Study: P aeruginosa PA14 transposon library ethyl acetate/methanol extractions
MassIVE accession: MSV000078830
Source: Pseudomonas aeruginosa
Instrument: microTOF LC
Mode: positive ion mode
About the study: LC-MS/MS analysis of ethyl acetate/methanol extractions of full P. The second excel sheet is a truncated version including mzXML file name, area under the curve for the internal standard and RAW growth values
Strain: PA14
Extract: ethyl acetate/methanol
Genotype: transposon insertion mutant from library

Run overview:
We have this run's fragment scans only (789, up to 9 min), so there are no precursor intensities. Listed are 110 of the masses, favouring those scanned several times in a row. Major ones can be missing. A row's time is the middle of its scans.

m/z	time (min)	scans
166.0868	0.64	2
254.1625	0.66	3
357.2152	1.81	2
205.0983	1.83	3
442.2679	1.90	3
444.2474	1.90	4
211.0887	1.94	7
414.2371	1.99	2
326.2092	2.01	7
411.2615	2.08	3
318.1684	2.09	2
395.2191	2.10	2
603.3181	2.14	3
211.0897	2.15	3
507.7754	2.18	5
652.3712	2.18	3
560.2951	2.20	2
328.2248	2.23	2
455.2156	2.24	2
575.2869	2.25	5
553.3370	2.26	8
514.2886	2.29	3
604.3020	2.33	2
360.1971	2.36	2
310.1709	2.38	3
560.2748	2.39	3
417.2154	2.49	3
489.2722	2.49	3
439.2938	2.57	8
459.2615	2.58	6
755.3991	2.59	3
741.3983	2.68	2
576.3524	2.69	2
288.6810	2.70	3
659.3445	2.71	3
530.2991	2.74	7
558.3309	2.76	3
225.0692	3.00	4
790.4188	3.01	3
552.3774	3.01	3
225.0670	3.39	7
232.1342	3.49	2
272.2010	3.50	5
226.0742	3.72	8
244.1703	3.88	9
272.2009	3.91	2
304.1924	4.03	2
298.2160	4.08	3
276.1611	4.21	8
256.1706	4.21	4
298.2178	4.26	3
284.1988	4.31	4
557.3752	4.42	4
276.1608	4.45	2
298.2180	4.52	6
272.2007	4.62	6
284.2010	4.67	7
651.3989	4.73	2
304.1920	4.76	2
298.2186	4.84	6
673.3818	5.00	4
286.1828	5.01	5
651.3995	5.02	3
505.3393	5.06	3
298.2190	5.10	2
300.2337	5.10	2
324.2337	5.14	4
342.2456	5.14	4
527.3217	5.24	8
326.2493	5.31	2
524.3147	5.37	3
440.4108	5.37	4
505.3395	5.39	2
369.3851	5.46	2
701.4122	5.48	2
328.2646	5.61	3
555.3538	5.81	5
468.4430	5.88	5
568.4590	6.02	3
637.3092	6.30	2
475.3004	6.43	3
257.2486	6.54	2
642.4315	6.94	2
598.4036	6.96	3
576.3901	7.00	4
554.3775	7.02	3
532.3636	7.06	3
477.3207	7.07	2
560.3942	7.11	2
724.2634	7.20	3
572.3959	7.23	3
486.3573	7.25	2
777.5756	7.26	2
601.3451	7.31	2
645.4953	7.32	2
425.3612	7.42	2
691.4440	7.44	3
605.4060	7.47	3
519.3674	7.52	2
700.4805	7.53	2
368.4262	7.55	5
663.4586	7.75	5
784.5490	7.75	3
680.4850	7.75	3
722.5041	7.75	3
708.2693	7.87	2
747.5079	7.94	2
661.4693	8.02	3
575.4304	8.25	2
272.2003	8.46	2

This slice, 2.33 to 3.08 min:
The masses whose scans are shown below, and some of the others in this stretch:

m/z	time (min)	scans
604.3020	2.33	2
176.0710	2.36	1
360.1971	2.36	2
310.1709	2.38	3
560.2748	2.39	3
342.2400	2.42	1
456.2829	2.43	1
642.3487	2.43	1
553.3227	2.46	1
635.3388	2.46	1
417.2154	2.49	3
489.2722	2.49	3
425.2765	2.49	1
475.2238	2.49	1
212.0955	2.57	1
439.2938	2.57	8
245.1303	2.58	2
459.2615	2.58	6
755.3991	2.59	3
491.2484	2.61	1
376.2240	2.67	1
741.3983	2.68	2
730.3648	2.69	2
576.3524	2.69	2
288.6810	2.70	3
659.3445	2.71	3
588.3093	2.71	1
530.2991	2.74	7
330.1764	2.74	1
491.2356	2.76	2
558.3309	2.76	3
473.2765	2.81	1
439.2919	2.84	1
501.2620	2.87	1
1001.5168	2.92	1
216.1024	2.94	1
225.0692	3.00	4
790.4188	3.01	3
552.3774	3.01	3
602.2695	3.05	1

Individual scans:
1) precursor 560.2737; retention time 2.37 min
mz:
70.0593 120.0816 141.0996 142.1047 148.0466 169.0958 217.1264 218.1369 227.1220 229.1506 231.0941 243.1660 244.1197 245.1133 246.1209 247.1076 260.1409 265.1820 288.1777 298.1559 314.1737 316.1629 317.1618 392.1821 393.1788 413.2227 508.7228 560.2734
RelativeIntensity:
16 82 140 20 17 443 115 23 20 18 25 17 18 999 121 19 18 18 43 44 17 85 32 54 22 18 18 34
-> [M+H]+ of C27H37N5O8; probably CC(N)C(=O)N1CCCC1C(=O)NC(Cc1ccccc1)C(=O)N1CCCC1C(=O)NC(CCC(=O)O)C(=O)O or a near isomer. (p = 0.75). Likely class: Polypeptides.
Assigned peaks:
- 560.2734 C27H38N5O8+ precursor
- 245.1133 C10H17N2O5+
- 120.0816 C8H10N+

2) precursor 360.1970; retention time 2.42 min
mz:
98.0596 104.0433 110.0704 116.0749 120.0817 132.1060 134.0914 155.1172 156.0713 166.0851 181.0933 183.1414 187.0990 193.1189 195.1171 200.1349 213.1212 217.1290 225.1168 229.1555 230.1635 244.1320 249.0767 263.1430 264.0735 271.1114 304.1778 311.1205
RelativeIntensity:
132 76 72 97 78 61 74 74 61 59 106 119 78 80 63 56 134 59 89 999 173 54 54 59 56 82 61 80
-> Tentative composition C16H30N3O4S+. This scan alone may not settle the call. (p = 0.65).
Candidates for C16H29N3O4S [M+H]+, with the chance of each:
- Met-Pro-Ile, CCC(C)C(NC(=O)C1CCCN1C(=O)C(N)CCSC)C(=O)O (21%)
- Met-Pro-Leu, CSCCC(N)C(=O)N1CCCC1C(=O)NC(CC(C)C)C(=O)O (5%)
- CSCCC(N)C(=O)N1CCC(C(=O)NC(C(=O)O)C(C)C)CC1 (3%)
- something else (71%)
Assigned peaks:
- 271.1114 C12H19N2O3S+
- 263.1430 C11H23N2O3S+
- 230.1635 C14H20N3+
- 229.1555 C11H21N2O3+
- 225.1168 C9H21O4S+
- 213.1212 C10H17N2O3+
- 193.1189 C7H17N2O4+
- 166.0851 C9H12NO2+
- 155.1172 C8H15N2O+
- 134.0914 C4H12N3O2+
- 120.0817 C8H10N+
- 110.0704 C5H8N3+
- 98.0596 C5H8NO+

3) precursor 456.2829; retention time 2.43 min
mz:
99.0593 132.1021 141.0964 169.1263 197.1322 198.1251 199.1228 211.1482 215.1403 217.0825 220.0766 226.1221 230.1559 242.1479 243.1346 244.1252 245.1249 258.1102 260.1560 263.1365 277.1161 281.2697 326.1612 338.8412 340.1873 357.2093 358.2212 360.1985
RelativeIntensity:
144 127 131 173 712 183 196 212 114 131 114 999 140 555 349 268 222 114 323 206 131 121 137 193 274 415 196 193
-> Likely formula C21H37N5O6 ([M+H]+, ion C21H38N5O6+). This scan alone may not settle the call. (p = 0.80).
Candidates for C21H37N5O6 [M+H]+, with the chance of each:
- CC(C)CC(NC(=O)C(CCC(N)=O)NC(=O)C1CCCN1C(=O)C(N)C(C)C)C(=O)O (in silico) (11%)
- CCC(C)C(NC(=O)C(CCC(N)=O)NC(=O)C1CCCN1C(=O)C(N)C(C)C)C(=O)O (in silico) (4%)
- something else (85%)
Assigned peaks:
- 357.2093 C16H29N4O5+
- 340.1873 C16H26N3O5+
- 326.1612 C16H24NO6+
- 281.2697 C16H33N4+
- 277.1161 C9H17N4O6+
- 258.1102 C10H16N3O5+
- 245.1249 C9H17N4O4+
- 244.1252 C5H18N5O6+
- 243.1346 C11H19N2O4+
- 230.1559 C15H20NO+
- 226.1221 C15H16NO+
- 220.0766 C15H10NO+
- 217.0825 C8H13N2O5+
- 215.1403 C10H19N2O3+
- 211.1482 C16H19+
- 199.1228 C13H15N2+
- 197.1322 C15H17+
- 132.1021 C6H14NO2+

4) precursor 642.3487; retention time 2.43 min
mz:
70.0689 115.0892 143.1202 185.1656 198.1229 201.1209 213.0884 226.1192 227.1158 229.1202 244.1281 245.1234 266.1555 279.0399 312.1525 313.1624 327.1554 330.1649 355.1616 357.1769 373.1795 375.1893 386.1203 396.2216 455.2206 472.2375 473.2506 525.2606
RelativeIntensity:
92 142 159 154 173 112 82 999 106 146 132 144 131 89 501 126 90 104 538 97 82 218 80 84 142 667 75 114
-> Likely formula C28H47N7O10 ([M+H]+, ion C28H48N7O10+). (p = 0.72).
Assigned peaks:
- 386.1203 C15H20N3O9+
- 245.1234 C9H17N4O4+
- 226.1192 C10H16N3O3+
- 198.1229 C9H16N3O2+
- 185.1656 C10H21N2O+

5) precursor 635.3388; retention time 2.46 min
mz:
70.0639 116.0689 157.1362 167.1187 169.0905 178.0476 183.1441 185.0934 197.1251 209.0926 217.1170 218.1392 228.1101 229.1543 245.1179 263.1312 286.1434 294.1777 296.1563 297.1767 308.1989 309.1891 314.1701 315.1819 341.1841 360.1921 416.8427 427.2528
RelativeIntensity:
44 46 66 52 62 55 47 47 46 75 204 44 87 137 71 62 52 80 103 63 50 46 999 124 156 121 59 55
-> Tentative composition C30H47N6O9+. This scan alone may not settle the call. (p = 0.73).
Assigned peaks:
- 360.1921 C19H26N3O4+
- 297.1767 C10H25N4O6+
- 296.1563 C9H22N5O6+
- 286.1434 C17H20NO3+
- 263.1312 C16H15N4+
- 229.1543 C11H21N2O3+
- 209.0926 C10H13N2O3+
- 197.1251 C5H17N4O4+
- 185.0934 C8H13N2O3+
- 167.1187 C9H15N2O+
- 70.0639 C4H8N+

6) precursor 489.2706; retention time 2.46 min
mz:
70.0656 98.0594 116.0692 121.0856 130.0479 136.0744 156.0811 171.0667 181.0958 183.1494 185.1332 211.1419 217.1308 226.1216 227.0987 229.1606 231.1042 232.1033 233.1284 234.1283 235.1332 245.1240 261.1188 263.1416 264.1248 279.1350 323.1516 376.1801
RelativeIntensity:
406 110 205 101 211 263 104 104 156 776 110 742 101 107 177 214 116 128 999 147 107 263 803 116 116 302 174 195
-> [M+H]+ of C25H36N4O6; a weak lead is CC(C)CC(N)C(=O)N1CCCC1C(=O)NC(Cc1ccc(O)cc1)C(=O)N1CCCC1C(=O)O or something close to it. (p = 0.52). Likely class: Polypeptides.
Candidates for C25H36N4O6 [M+H]+, with the chance of each:
- CC(C)CC(N)C(=O)N1CCCC1C(=O)NC(Cc1ccc(O)cc1)C(=O)N1CCCC1C(=O)O (38%)
- CCC(C)C(N)C(=O)N1CCCC1C(=O)NC(Cc1ccc(O)cc1)C(=O)N1CCCC1C(=O)O (in silico) (6%)
- something else (56%)
Assigned peaks:
- 264.1248 C14H18NO4+
- 261.1188 C9H17N4O5+
- 245.1240 C9H17N4O4+
- 234.1283 C17H16N+
- 233.1284 C13H17N2O2+
- 229.1606 C16H21O+
- 227.0987 C5H15N4O6+
- 226.1216 C15H16NO+
- 217.1308 C8H17N4O3+
- 185.1332 C14H17+
- 183.1494 C10H19N2O+
- 181.0958 C9H13N2O2+
- 156.0811 C11H10N+
- 121.0856 C5H13O3+
- 98.0594 C5H8NO+
- 70.0656 C4H8N+

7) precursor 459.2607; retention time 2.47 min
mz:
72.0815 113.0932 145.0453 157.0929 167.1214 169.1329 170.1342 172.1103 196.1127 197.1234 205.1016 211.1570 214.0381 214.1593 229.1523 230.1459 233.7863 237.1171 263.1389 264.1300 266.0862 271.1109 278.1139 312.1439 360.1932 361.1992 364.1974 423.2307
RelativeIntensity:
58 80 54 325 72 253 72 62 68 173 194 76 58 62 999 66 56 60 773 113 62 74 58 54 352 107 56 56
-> Tentative composition C24H35N4O5+. This scan alone may not settle the call. (p = 0.79).
Candidates for C24H34N4O5 [M+H]+, with the chance of each:
- CC(C)C(N)C(=O)N1CCCC1C(=O)N1CCCC1C(=O)NC(Cc1ccccc1)C(=O)O (in silico) (8%)
- CC(C)C(NC(=O)C1CCCN1)C(=O)N1CCCC1C(=O)NC(Cc1ccccc1)C(=O)O (in silico) (3%)
- CC(C)C(N)C(=O)N1CCCC1C(=O)NC(Cc1ccccc1)C(=O)N1CCCC1C(=O)O (in silico) (3%)
- something else (86%)
Assigned peaks:
- 360.1932 C19H26N3O4+
- 278.1139 C13H16N3O4+
- 263.1389 C14H19N2O3+
- 237.1171 C7H17N4O5+
- 229.1523 C11H21N2O3+
- 214.1593 C15H20N+
- 205.1016 C16H13+
- 197.1234 C5H17N4O4+
- 196.1127 C14H14N+
- 172.1103 C12H14N+
- 169.1329 C9H17N2O+
- 72.0815 C4H10N+

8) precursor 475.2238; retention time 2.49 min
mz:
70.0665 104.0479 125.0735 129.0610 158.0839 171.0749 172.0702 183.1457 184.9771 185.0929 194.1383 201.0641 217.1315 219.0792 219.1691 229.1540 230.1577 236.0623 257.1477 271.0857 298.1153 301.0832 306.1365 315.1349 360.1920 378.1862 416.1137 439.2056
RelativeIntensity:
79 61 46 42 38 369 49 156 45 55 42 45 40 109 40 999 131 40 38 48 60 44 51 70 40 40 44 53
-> Likely formula C20H34N4O7S ([M+H]+, ion C20H35N4O7S+). This scan alone may not settle the call. (p = 0.80).
Assigned peaks:
- 439.2056 C20H31N4O5S+
- 229.1540 C11H21N2O3+
- 194.1383 C8H20NO4+
- 185.0929 C8H13N2O3+
- 172.0702 C6H10N3O3+
- 171.0749 C7H11N2O3+
- 104.0479 C7H6N+
- 70.0665 C4H8N+

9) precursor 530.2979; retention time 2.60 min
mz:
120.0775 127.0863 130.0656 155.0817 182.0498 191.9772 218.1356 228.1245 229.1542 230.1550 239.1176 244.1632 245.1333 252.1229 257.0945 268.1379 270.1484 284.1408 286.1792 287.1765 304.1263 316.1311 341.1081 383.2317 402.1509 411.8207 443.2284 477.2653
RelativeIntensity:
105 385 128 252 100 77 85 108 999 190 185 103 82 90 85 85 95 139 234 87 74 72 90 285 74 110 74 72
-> Tentative composition C27H40N5O6+. This scan alone may not settle the call. (p = 0.67).
Candidates for C27H39N5O6 [M+H]+, with the chance of each:
- CCC(C)C(NC(=O)C1CCCN1C(=O)CNC(=O)C1CCCN1C(=O)C(N)Cc1ccccc1)C(=O)O (23%)
- CC(C)CC(NC(=O)C1CCCN1C(=O)CNC(=O)C1CCCN1C(=O)C(N)Cc1ccccc1)C(=O)O (in silico) (5%)
- something else (72%)
Assigned peaks:
- 477.2653 C24H37N4O6+
- 443.2284 C23H31N4O5+
- 316.1311 C16H18N3O4+
- 270.1484 C17H20NO2+
- 245.1333 C19H17+
- 244.1632 C11H22N3O3+
- 239.1176 C15H15N2O+
- 229.1542 C11H21N2O3+
- 155.0817 C7H11N2O2+
- 130.0656 C9H8N+
- 127.0863 C6H11N2O+
- 120.0775 C3H10N3O2+

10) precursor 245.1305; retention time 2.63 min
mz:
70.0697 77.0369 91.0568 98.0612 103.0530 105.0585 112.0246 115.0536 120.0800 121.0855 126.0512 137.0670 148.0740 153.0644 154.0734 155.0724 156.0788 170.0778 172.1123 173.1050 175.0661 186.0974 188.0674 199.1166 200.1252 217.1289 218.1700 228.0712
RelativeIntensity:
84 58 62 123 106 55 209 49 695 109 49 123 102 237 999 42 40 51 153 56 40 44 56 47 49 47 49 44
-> [M+H]+ of C14H16N2O2; probably cyclo(L-Phe-D-Pro), O=C1NC(Cc2ccccc2)C(=O)N2CCCC12 or a near isomer. (p = 0.81). Likely class: Carboxylic acids and derivatives.
Assigned peaks:
- 172.1123 C12H14N+
- 153.0644 C7H9N2O2+
- 148.0740 C9H10NO+
- 120.0800 C8H10N+
- 115.0536 C9H7+
- 103.0530 C8H7+
- 98.0612 C5H8NO+
- 77.0369 C6H5+

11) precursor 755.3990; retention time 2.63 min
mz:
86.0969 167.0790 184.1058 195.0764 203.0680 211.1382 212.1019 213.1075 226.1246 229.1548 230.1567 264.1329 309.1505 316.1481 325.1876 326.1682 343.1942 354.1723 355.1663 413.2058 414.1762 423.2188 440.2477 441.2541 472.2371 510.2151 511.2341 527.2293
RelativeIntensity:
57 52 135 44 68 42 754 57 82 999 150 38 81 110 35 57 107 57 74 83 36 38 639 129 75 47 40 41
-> Likely formula C33H54N8O12 ([M+H]+, ion C33H55N8O12+). (p = 0.87).
Assigned peaks:
- 229.1548 C11H21N2O3+
- 212.1019 C9H14N3O3+
- 195.0764 C9H11N2O3+
- 86.0969 C5H12N+

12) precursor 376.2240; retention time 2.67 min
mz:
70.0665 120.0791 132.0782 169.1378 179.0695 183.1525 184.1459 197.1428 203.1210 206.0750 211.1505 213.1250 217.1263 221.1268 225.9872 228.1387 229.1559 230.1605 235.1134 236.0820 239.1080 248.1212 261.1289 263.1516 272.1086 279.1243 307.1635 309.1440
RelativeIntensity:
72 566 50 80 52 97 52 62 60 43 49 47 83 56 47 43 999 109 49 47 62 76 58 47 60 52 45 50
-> Tentative composition C20H30N3O4+. (p = 0.58).
Candidates for C20H29N3O4 [M+H]+, with the chance of each:
- Phe-Pro-Ile, CCC(C)C(NC(=O)C1CCCN1C(=O)C(N)Cc1ccccc1)C(=O)O (33%)
- CC(C)C(NC(=O)C1CCN(C(=O)C(N)Cc2ccccc2)CC1)C(=O)O (14%)
- something else (53%)
Assigned peaks:
- 307.1635 C16H23N2O4+
- 261.1289 C19H17O+
- 235.1134 C17H15O+
- 228.1387 C15H18NO+
- 221.1268 C12H17N2O2+
- 211.1505 C16H19+
- 179.0695 C10H11O3+
- 120.0791 C8H10N+
- 70.0665 C4H8N+

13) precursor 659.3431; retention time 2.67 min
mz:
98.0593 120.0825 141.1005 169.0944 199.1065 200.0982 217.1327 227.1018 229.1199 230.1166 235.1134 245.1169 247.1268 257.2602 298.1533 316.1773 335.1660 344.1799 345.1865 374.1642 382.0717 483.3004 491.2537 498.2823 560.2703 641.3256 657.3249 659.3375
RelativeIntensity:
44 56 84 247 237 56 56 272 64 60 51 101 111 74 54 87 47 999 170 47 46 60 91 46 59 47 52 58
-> Likely formula C32H46N6O9 ([M+H]+, ion C32H47N6O9+). (p = 0.92). Likely class: Carboxylic acids and derivatives. This scan alone may not settle the call.
Candidates for C32H46N6O9 [M+H]+, with the chance of each:
- CC(N)C(=O)N1CCCC1C(=O)NC(Cc1ccccc1)C(=O)N1CCCC1C(=O)NC(CCC(=O)O)C(=O)NC(C(=O)O)C(C)C (in silico) (20%)
- something else (80%)
Assigned peaks:
- 659.3375 C32H47N6O9+ precursor
- 641.3256 C32H45N6O8+
- 560.2703 C27H38N5O8+
- 257.2602 C15H33N2O+
- 247.1268 C10H19N2O5+
- 230.1166 C14H16NO2+
- 217.1327 C13H17N2O+
- 199.1065 C9H15N2O3+
- 120.0825 C8H10N+
- 98.0593 C5H8NO+

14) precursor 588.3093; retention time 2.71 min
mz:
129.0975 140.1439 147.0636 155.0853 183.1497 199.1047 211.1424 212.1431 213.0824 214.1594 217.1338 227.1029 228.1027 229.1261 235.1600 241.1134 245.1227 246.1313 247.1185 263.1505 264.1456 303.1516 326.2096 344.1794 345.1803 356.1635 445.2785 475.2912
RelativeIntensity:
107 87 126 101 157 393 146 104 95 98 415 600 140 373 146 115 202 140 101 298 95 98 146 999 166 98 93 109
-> Likely formula C29H41N5O8 ([M+H]+, ion C29H42N5O8+). This scan alone may not settle the call. (p = 0.83).
Assigned peaks:
- 475.2912 C25H39N4O5+
- 356.1635 C19H22N3O4+
- 246.1313 C11H20NO5+
- 245.1227 C9H17N4O4+
- 241.1134 C6H17N4O6+
- 228.1027 C14H14NO2+
- 227.1029 C10H15N2O4+
- 217.1338 C13H17N2O+
- 214.1594 C15H20N+
- 213.0824 C4H13N4O6+
- 212.1431 C15H18N+
- 199.1047 C4H15N4O5+
- 183.1497 C10H19N2O+
- 155.0853 C12H11+
- 140.1439 C9H18N+

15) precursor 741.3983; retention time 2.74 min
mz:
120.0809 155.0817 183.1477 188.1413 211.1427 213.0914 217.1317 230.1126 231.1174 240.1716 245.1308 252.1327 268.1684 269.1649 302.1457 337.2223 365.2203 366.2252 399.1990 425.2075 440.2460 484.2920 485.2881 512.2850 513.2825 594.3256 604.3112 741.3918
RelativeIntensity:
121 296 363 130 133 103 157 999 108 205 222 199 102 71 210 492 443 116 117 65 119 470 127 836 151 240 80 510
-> [M+H]+ of C36H52N8O9; a weak lead is CCC(C)C(NC(=O)C1CCCN1C(=O)CNC(=O)C1CCCN1C(=O)C(N)Cc1ccccc1)C(=O)N1CCCC1C(=O)NC(CC(N)=O)C(=O)O or something close to it. (p = 0.53).
Assigned peaks:
- 741.3918 C36H53N8O9+ precursor
- 240.1716 C12H22N3O2+
- 213.0914 C14H13O2+
- 155.0817 C7H11N2O2+
- 120.0809 C8H10N+

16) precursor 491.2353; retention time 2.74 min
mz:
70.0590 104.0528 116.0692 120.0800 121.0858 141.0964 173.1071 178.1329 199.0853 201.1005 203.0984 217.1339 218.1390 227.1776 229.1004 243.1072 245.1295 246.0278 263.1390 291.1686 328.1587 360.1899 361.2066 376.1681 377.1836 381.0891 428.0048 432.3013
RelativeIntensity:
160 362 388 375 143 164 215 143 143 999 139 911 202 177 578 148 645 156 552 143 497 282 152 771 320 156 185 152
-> Tentative composition C24H35N4O5S+. (p = 0.58).
Candidates for C24H34N4O5S [M+H]+, with the chance of each:
- CSCCC(N)C(=O)N1CCCC1C(=O)NC(Cc1ccccc1)C(=O)N1CCCC1C(=O)O (in silico) (11%)
- something else (89%)
Assigned peaks:
- 360.1899 C19H26N3O4+
- 328.1587 C16H26NO4S+
- 263.1390 C14H19N2O3+
- 217.1339 C13H17N2O+
- 178.1329 C10H16N3+
- 173.1071 C11H13N2+
- 120.0800 C8H10N+
- 104.0528 C4H10NS+

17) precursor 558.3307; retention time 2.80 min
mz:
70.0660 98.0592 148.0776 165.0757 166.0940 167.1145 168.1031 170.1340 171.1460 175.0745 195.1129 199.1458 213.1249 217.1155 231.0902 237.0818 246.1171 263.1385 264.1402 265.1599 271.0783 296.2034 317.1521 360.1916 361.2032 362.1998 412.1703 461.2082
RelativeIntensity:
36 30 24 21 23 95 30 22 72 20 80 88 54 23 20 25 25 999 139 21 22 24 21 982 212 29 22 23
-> [M+H]+ of C29H43N5O6; probably CC(C)C(N)C(=O)NC(C(=O)N1CCCC1C(=O)N1CCCC1C(=O)NC(Cc1ccccc1)C(=O)O)C(C)C or a near isomer. (p = 0.76). Likely class: Polypeptides.
Assigned peaks:
- 361.2032 C21H29O5+
- 263.1385 C14H19N2O3+
- 195.1129 C10H15N2O2+
- 167.1145 C4H15N4O3+

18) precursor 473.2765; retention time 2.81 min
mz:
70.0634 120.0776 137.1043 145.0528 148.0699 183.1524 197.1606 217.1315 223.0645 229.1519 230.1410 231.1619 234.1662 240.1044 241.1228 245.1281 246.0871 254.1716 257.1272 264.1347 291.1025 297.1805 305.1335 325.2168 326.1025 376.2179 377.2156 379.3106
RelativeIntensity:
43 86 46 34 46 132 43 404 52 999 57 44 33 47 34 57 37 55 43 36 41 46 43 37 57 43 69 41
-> Likely formula C25H36N4O5 ([M+H]+, ion C25H37N4O5+). (p = 0.89). Likely class: Polypeptides. This scan alone may not settle the call.
Candidates for C25H36N4O5 [M+H]+, with the chance of each:
- CCC(C)C(NC(=O)C1CCCN1C(=O)C(Cc1ccccc1)NC(=O)C1CCCN1)C(=O)O (in silico) (15%)
- CC(C)CC(NC(=O)C1CCCN1C(=O)C(Cc1ccccc1)NC(=O)C1CCCN1)C(=O)O (in silico) (3%)
- something else (82%)
Assigned peaks:
- 377.2156 C19H29N4O4+
- 297.1805 C15H25N2O4+
- 254.1716 C9H24N3O5+
- 245.1281 C14H17N2O2+
- 240.1044 C15H14NO2+
- 231.1619 C13H19N4+
- 229.1519 C11H21N2O3+
- 148.0699 C4H10N3O3+
- 120.0776 C3H10N3O2+
- 70.0634 C4H8N+

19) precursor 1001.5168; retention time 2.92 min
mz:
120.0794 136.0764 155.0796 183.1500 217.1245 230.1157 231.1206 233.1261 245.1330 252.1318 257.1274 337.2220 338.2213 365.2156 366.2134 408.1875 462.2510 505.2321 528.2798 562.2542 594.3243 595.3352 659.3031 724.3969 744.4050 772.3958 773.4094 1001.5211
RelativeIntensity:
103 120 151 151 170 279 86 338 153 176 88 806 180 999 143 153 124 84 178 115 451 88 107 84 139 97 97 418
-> [M+H]+ of C50H68N10O12; a weak lead is CCC(C)C(NC(=O)C1CCCN1C(=O)CNC(=O)C1CCCN1C(=O)C(Cc1ccccc1)NC(=O)C1CCCN1C(=O)C(N)Cc1ccc(O)cc1)C(=O)N1CCCC1C(=O)NC(CC(N)=O)C(=O)O or something close to it. (p = 0.50). Likely class: Carboxylic acids and derivatives.
Candidates for C50H68N10O12 [M+H]+, with the chance of each:
- CCC(C)C(NC(=O)C1CCCN1C(=O)CNC(=O)C1CCCN1C(=O)C(Cc1ccccc1)NC(=O)C1CCCN1C(=O)C(N)Cc1ccc(O)cc1)C(=O)N1CCCC1C(=O)NC(CC(N)=O)C(=O)O (38%)
- something else (62%)
Assigned peaks:
- 183.1500 C10H19N2O+
- 136.0764 C8H10NO+
- 120.0794 C8H10N+

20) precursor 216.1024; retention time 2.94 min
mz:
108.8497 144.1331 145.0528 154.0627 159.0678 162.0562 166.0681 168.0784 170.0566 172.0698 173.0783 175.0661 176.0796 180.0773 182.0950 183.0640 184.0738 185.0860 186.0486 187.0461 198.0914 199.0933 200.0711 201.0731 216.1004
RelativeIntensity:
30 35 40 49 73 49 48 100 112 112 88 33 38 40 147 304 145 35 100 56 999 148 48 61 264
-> Likely formula C13H13NO2 ([M+H]+, ion C13H14NO2+). (p = 0.82).
Assigned peaks:
- 216.1004 C13H14NO2+ precursor
- 200.0711 C12H10NO2+
- 198.0914 C13H12NO+
- 162.0562 C9H8NO2+

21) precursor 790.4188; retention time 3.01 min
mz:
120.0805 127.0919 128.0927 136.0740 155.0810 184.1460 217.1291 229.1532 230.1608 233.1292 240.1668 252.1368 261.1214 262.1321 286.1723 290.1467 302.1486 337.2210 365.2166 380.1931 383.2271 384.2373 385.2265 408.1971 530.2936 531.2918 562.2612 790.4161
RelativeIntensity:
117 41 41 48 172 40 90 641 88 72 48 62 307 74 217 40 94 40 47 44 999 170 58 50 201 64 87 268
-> [M+H]+ of C41H55N7O9; probably CCC(C)C(NC(=O)C1CCCN1C(=O)CNC(=O)C1CCCN1C(=O)C(Cc1ccccc1)NC(=O)C1CCCN1C(=O)C(N)Cc1ccc(O)cc1)C(=O)O or a near isomer. (p = 0.70).
Assigned peaks:
- 790.4161 C41H56N7O9+ precursor
- 286.1723 C8H24N5O6+
- 240.1668 C7H22N5O4+
- 233.1292 C13H17N2O2+
- 230.1608 C9H20N5O2+
- 229.1532 C11H21N2O3+
- 217.1291 C8H17N4O3+
- 155.0810 C7H11N2O2+
- 120.0805 C8H10N+

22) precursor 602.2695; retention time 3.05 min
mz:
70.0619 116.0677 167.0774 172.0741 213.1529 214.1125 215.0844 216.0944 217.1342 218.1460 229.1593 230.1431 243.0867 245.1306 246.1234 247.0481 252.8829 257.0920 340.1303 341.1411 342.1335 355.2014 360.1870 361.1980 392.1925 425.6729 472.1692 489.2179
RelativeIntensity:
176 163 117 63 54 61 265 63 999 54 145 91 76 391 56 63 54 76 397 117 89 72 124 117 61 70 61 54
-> Likely formula C29H39N5O7S ([M+H]+, ion C29H40N5O7S+). This scan alone may not settle the call. (p = 0.82).
Candidates for C29H39N5O7S [M+H]+, with the chance of each:
- CSCCC(NC(=O)C1CCC(=O)N1)C(=O)N1CCCC1C(=O)NC(Cc1ccccc1)C(=O)N1CCCC1C(=O)O (in silico) (18%)
- something else (82%)
Assigned peaks:
- 246.1234 C13H16N3O2+
- 230.1431 C9H20N5S+
- 217.1342 C13H17N2O+

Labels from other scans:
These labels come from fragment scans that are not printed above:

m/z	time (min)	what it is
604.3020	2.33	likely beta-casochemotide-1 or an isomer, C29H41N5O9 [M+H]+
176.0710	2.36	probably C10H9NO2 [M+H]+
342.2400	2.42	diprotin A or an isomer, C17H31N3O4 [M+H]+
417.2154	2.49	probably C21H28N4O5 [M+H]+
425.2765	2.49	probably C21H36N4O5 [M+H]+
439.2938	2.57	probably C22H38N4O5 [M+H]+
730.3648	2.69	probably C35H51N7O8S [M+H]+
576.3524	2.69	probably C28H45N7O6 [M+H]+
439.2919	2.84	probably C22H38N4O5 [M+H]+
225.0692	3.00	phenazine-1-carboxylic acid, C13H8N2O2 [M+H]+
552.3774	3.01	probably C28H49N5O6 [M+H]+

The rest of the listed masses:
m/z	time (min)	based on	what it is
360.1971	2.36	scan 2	tentatively C16H30N3O4S+
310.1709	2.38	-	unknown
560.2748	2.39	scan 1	likely CC(N)C(=O)N1CCCC1C(=O)NC(Cc1ccccc1)C(=O)N1CCCC1C(=O)NC(CCC(=O)O)C(=O)O or an isomer, C27H37N5O8 [M+H]+
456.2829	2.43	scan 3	probably C21H37N5O6 [M+H]+
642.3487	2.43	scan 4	probably C28H47N7O10 [M+H]+
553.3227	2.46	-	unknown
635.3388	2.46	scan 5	tentatively C30H47N6O9+
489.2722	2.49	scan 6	tentatively CC(C)CC(N)C(=O)N1CCCC1C(=O)NC(Cc1ccc(O)cc1)C(=O)N1CCCC1C(=O)O or an isomer, C25H36N4O6 [M+H]+
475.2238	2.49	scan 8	probably C20H34N4O7S [M+H]+
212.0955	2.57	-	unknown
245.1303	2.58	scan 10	likely cyclo(L-Phe-D-Pro) or an isomer, C14H16N2O2 [M+H]+
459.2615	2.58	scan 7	tentatively C24H35N4O5+
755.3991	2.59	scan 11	probably C33H54N8O12 [M+H]+
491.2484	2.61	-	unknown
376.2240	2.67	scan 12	tentatively C20H30N3O4+
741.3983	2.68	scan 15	tentatively CCC(C)C(NC(=O)C1CCCN1C(=O)CNC(=O)C1CCCN1C(=O)C(N)Cc1ccccc1)C(=O)N1CCCC1C(=O)NC(CC(N)=O)C(=O)O or an isomer, C36H52N8O9 [M+H]+
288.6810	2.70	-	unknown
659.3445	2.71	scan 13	probably C32H46N6O9 [M+H]+
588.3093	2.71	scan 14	probably C29H41N5O8 [M+H]+
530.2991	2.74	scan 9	tentatively C27H40N5O6+
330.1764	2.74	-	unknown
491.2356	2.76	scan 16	tentatively C24H35N4O5S+
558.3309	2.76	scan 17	likely CC(C)C(N)C(=O)NC(C(=O)N1CCCC1C(=O)N1CCCC1C(=O)NC(Cc1ccccc1)C(=O)O)C(C)C or an isomer, C29H43N5O6 [M+H]+
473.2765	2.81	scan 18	probably C25H36N4O5 [M+H]+
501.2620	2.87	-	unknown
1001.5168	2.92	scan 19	tentatively CCC(C)C(NC(=O)C1CCCN1C(=O)CNC(=O)C1CCCN1C(=O)C(Cc1ccccc1)NC(=O)C1CCCN1C(=O)C(N)Cc1ccc(O)cc1)C(=O)N1CCCC1C(=O)NC(CC(N)=O)C(=O)O or an isomer, C50H68N10O12 [M+H]+
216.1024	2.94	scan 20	probably C13H13NO2 [M+H]+
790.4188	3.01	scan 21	likely CCC(C)C(NC(=O)C1CCCN1C(=O)CNC(=O)C1CCCN1C(=O)C(Cc1ccccc1)NC(=O)C1CCCN1C(=O)C(N)Cc1ccc(O)cc1)C(=O)O or an isomer, C41H55N7O9 [M+H]+
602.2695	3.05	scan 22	probably C29H39N5O7S [M+H]+